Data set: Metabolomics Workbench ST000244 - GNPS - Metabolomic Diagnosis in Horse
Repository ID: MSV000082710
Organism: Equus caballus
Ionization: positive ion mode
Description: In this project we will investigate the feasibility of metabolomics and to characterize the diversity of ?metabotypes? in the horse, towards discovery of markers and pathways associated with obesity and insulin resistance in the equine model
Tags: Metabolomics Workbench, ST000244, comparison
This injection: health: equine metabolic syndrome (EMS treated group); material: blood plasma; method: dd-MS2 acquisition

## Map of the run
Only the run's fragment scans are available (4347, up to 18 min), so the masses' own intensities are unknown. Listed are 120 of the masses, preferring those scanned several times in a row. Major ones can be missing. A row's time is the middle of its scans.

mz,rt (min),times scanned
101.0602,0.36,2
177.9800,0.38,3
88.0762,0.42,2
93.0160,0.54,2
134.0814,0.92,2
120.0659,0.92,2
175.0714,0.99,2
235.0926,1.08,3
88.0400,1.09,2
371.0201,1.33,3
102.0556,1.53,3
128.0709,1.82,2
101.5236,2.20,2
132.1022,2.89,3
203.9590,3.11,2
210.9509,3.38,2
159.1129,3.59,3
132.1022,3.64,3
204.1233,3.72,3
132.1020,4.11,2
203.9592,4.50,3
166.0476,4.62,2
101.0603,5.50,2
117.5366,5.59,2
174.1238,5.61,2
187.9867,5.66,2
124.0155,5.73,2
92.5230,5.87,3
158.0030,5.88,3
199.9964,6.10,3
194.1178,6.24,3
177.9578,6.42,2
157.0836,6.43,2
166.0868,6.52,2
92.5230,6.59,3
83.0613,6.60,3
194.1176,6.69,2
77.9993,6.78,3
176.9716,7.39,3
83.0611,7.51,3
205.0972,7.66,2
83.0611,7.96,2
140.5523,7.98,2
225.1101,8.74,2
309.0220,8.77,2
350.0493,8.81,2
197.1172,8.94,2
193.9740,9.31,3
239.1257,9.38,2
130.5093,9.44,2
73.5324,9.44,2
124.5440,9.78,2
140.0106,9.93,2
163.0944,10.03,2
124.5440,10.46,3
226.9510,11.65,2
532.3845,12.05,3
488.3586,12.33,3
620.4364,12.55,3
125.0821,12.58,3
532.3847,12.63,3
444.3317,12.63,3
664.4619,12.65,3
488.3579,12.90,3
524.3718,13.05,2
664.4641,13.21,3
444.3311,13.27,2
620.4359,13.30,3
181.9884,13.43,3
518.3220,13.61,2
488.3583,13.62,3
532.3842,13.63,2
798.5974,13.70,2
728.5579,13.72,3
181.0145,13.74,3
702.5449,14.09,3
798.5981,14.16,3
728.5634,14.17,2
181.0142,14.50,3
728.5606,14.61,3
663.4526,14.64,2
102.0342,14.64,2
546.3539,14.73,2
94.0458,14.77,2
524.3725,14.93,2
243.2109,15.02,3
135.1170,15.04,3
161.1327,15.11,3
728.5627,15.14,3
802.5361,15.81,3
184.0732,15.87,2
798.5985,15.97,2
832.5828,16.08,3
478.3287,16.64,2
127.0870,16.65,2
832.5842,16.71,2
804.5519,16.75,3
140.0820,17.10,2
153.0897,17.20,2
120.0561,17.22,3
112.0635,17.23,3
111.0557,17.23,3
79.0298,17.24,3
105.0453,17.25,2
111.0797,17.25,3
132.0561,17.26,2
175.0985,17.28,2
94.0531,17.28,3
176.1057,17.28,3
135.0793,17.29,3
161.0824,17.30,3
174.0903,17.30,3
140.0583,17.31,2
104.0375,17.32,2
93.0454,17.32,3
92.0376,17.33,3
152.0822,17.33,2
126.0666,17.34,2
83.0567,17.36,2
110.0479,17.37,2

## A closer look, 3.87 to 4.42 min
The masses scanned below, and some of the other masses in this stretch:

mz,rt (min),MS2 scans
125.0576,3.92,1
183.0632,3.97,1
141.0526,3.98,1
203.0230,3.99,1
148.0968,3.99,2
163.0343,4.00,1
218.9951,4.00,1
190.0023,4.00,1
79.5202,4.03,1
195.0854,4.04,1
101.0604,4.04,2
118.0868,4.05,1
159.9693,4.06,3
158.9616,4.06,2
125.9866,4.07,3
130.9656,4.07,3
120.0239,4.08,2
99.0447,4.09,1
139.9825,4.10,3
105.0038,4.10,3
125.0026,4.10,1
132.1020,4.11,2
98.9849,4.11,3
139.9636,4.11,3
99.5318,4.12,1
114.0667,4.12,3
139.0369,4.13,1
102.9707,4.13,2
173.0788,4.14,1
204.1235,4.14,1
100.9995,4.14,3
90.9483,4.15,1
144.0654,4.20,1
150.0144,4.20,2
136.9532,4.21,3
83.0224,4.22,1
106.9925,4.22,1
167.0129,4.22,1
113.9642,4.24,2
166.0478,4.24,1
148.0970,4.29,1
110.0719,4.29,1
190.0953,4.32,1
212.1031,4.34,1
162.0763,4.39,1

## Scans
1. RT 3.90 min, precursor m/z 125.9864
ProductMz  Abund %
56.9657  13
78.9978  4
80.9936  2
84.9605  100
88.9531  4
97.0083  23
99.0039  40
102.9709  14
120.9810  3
Reads as inorganic or metal-containing ion.

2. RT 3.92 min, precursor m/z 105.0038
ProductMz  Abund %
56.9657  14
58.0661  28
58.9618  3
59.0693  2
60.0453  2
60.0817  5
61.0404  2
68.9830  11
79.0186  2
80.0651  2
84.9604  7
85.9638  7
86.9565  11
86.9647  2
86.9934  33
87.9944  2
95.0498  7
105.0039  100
Losses from the precursor: H2O to 86.9934, 2 H2O to 68.9830.

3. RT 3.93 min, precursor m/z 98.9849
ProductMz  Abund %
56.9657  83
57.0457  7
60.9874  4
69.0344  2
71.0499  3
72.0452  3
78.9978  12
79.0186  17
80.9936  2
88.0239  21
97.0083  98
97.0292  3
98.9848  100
Unknown.

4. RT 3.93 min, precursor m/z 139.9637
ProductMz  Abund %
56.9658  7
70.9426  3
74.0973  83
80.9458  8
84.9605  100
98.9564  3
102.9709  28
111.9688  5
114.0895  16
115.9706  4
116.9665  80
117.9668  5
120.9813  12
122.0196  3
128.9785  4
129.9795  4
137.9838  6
Reads as inorganic or metal-containing ion.

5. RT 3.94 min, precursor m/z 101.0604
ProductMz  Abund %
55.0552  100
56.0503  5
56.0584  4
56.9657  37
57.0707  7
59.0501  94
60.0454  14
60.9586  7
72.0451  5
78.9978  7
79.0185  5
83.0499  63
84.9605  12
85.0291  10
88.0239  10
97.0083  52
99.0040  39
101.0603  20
[M+H]+ of C5H8O2; a weak lead is 5-valerolactone, O=C1CCCCO1 or something close to it. Likely class: Lactones.
Chance of each structure for C5H8O2 [M+H]+:
31% 5-valerolactone, O=C1CCCCO1
5% Gamma-Valerolactone, CC1CCC(=O)O1
64% other
Peak formulas, by exact mass:
101.0603 = C5H9O2+ (precursor)
85.0291 = C4H5O2+ (loss of CH4)
83.0499 = C5H7O+ (loss of H2O)
59.0501 = C3H7O+ (loss of C2H2O)
57.0707 = C4H9+ (loss of CO2)
55.0552 = C4H7+ (loss of CH2O2)

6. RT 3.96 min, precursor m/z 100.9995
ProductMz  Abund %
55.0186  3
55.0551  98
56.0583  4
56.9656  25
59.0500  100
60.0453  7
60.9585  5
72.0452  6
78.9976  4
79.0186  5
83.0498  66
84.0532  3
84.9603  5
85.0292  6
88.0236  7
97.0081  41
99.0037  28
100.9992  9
Unknown.

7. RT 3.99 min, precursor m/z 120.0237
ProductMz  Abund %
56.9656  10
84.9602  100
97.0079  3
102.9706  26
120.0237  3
Reads as inorganic or metal-containing ion.

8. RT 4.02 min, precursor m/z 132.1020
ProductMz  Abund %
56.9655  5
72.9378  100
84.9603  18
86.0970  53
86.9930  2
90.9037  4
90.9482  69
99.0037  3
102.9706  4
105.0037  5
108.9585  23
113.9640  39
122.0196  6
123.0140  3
Ion formula C6H14NO2+; adduct and structure open. Some main peaks are unassigned, so the spectrum may be mixed.

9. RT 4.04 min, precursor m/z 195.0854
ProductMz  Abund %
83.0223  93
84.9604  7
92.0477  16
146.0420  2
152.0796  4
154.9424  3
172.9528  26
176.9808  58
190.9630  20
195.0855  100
Ion formula probably C6H12N4NaO2+. This spectrum alone may not be enough to confirm it.
Chance of each structure for C6H12N4O2 [M+Na]+:
8% 1-(carbamoylamino)but-1-enylurea, CCC=C(NC(N)=O)NC(N)=O
7% NC(=O)NC1CCCN1C(N)=O (in silico)
3% Crotonylidene diurea, CC1CC(NC(N)=O)NC(=O)N1
3% [1-(carbamoylamino)cyclobutyl]urea, NC(=O)NC1(NC(N)=O)CCC1
79% other
Peak formulas, by exact mass:
195.0855 = C6H12N4NaO2+ (precursor)
92.0477 = C4H7NNa+

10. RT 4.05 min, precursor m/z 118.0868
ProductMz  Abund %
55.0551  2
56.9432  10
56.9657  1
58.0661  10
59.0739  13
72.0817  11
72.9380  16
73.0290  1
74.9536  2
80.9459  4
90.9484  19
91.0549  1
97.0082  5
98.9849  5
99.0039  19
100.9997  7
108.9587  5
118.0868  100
Ion formula C5H12NO2+; adduct and structure open.

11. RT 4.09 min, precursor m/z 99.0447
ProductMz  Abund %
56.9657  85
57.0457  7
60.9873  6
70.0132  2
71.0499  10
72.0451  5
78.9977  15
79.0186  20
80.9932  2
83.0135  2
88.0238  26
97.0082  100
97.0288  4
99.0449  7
Ion formula probably C5H7O2+. This ion alone may not settle the call. Some main peaks are unassigned, so the spectrum may be mixed.

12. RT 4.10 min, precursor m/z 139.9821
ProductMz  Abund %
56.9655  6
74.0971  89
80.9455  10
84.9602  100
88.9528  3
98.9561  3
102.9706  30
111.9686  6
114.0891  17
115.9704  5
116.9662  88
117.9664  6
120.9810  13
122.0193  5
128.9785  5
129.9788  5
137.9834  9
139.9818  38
Reads as inorganic or metal-containing ion.

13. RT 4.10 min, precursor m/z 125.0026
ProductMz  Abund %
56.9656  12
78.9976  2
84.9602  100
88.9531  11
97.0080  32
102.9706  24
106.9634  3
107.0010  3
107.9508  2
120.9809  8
Reads as inorganic or metal-containing ion.

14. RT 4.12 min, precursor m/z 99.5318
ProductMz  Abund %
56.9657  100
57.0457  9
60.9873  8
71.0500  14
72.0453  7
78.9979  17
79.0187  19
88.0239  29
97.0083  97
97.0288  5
Not annotated.

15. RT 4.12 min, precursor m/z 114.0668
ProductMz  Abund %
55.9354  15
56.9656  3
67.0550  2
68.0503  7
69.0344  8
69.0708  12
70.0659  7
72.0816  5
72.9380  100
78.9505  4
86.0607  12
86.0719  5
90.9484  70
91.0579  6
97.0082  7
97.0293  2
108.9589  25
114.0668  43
Ion formula probably C4H8N3O+. This spectrum alone may not be enough to confirm it. Some main peaks are unassigned, so the spectrum may be mixed.

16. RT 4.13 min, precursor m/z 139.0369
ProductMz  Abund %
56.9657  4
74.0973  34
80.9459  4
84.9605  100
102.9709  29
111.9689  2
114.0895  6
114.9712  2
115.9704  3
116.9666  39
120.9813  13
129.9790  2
Ion formula probably C5H8NaO3+. This ion alone may not settle the call. Some main peaks are unassigned, so the spectrum may be mixed.

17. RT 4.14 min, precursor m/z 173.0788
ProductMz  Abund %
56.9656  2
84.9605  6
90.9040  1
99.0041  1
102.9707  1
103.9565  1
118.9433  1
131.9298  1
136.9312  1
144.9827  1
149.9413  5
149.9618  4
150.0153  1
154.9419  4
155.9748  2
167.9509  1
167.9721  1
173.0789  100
Ion formula probably C6H14NaO4+. This spectrum alone may not be enough to confirm it.

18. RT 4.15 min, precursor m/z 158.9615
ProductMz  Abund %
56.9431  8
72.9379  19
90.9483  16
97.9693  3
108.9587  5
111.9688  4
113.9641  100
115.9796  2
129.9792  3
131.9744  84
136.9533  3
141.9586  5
Reads as salt cluster ion.

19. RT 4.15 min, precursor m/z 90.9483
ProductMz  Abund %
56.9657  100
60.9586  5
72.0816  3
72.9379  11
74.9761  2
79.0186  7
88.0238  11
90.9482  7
Losses from the precursor: H2O to 72.9379.

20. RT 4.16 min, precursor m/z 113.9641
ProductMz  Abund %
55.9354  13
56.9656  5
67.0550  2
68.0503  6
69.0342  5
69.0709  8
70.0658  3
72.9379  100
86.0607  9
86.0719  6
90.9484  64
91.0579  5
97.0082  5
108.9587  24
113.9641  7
Reads as iron adduct ion (FeC2H4NO+).

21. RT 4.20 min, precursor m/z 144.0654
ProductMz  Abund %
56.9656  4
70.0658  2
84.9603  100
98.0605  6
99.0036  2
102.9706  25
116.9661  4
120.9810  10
Ion formula probably C6H10NO3+. This ion alone may not settle the call. Some main peaks are unassigned, so the spectrum may be mixed.

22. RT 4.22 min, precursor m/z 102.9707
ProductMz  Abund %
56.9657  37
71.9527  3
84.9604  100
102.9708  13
Reads as inorganic or metal-containing ion.

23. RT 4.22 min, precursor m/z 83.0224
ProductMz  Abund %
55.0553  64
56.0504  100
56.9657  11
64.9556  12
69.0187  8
No confident match or formula.

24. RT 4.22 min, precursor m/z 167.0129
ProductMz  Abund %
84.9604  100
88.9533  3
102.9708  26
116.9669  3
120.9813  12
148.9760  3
Reads as inorganic or metal-containing ion.

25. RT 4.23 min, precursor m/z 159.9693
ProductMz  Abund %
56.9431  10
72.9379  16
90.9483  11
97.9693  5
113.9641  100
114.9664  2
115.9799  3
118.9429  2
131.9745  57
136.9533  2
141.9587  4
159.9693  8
Reads as inorganic or metal-containing ion.

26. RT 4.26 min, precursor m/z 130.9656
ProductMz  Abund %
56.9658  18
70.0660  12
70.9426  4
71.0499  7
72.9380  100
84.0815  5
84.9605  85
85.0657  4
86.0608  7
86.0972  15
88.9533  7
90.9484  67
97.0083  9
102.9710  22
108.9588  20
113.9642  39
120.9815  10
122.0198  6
Reads as inorganic or metal-containing ion.

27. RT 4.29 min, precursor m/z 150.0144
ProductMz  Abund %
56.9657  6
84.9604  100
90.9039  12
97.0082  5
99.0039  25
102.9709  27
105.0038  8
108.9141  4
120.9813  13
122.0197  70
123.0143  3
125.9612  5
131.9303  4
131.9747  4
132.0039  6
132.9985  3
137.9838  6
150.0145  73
Reads as inorganic or metal-containing ion.

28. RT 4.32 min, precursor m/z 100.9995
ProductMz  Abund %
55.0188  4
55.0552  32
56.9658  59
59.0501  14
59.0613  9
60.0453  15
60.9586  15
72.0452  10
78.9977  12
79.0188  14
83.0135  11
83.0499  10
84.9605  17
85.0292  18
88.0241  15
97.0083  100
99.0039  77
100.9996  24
No confident match or formula.

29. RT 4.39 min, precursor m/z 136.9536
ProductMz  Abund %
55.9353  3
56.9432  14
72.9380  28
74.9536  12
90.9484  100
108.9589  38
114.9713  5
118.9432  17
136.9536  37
Reads as inorganic or metal-containing ion.

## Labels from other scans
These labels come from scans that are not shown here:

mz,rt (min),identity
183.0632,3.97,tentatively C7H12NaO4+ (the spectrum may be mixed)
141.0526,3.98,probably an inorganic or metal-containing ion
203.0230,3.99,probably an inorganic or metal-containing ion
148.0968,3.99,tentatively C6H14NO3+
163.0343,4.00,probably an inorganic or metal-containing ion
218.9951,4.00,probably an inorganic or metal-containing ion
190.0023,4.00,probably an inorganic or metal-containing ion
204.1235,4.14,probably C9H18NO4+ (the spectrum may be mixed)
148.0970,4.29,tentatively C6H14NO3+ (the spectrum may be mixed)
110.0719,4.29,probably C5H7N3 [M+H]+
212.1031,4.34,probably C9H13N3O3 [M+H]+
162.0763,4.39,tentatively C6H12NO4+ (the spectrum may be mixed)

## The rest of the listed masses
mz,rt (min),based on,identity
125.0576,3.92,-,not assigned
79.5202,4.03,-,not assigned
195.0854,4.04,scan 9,tentatively C6H12N4NaO2+
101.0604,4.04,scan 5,"tentatively 5-valerolactone or an isomer, C5H8O2 [M+H]+"
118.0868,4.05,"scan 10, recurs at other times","probably C5H12NO2+ (perhaps background, or a peak's tail)"
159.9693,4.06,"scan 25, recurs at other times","probably an inorganic or metal-containing ion (perhaps background, or a peak's tail)"
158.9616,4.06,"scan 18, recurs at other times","probably a salt cluster ion (perhaps background, or a peak's tail)"
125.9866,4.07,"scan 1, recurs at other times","probably an inorganic or metal-containing ion (perhaps background, or a peak's tail)"
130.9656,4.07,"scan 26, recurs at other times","probably an inorganic or metal-containing ion (perhaps background, or a peak's tail)"
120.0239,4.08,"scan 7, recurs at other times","probably an inorganic or metal-containing ion (perhaps background, or a peak's tail)"
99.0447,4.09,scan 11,tentatively C5H7O2+ (the spectrum may be mixed)
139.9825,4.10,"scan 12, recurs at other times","probably an inorganic or metal-containing ion (perhaps background, or a peak's tail)"
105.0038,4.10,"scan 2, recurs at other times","not assigned (perhaps background, or a peak's tail)"
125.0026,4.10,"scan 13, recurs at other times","probably an inorganic or metal-containing ion (perhaps background, or a peak's tail)"
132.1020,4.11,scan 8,probably C6H14NO2+ (the spectrum may be mixed)
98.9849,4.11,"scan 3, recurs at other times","not assigned (perhaps background, or a peak's tail)"
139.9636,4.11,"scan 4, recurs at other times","probably an inorganic or metal-containing ion (perhaps background, or a peak's tail)"
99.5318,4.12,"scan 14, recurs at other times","not assigned (perhaps background, or a peak's tail)"
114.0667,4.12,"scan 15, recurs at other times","tentatively C4H8N3O+ (the spectrum may be mixed) (perhaps background, or a peak's tail)"
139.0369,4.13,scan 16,tentatively C5H8NaO3+ (the spectrum may be mixed)
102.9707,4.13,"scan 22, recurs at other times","probably an inorganic or metal-containing ion (perhaps background, or a peak's tail)"
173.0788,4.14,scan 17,tentatively C6H14NaO4+
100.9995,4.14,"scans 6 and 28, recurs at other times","not assigned (perhaps background, or a peak's tail)"
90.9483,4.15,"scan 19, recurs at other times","not assigned (perhaps background, or a peak's tail)"
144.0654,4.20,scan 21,tentatively C6H10NO3+ (the spectrum may be mixed)
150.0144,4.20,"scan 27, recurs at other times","probably an inorganic or metal-containing ion (perhaps background, or a peak's tail)"
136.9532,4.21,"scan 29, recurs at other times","probably an inorganic or metal-containing ion (perhaps background, or a peak's tail)"
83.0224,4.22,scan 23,not assigned
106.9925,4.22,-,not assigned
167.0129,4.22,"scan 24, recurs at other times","probably an inorganic or metal-containing ion (perhaps background, or a peak's tail)"
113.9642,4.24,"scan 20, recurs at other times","probably an iron adduct ion (perhaps background, or a peak's tail)"
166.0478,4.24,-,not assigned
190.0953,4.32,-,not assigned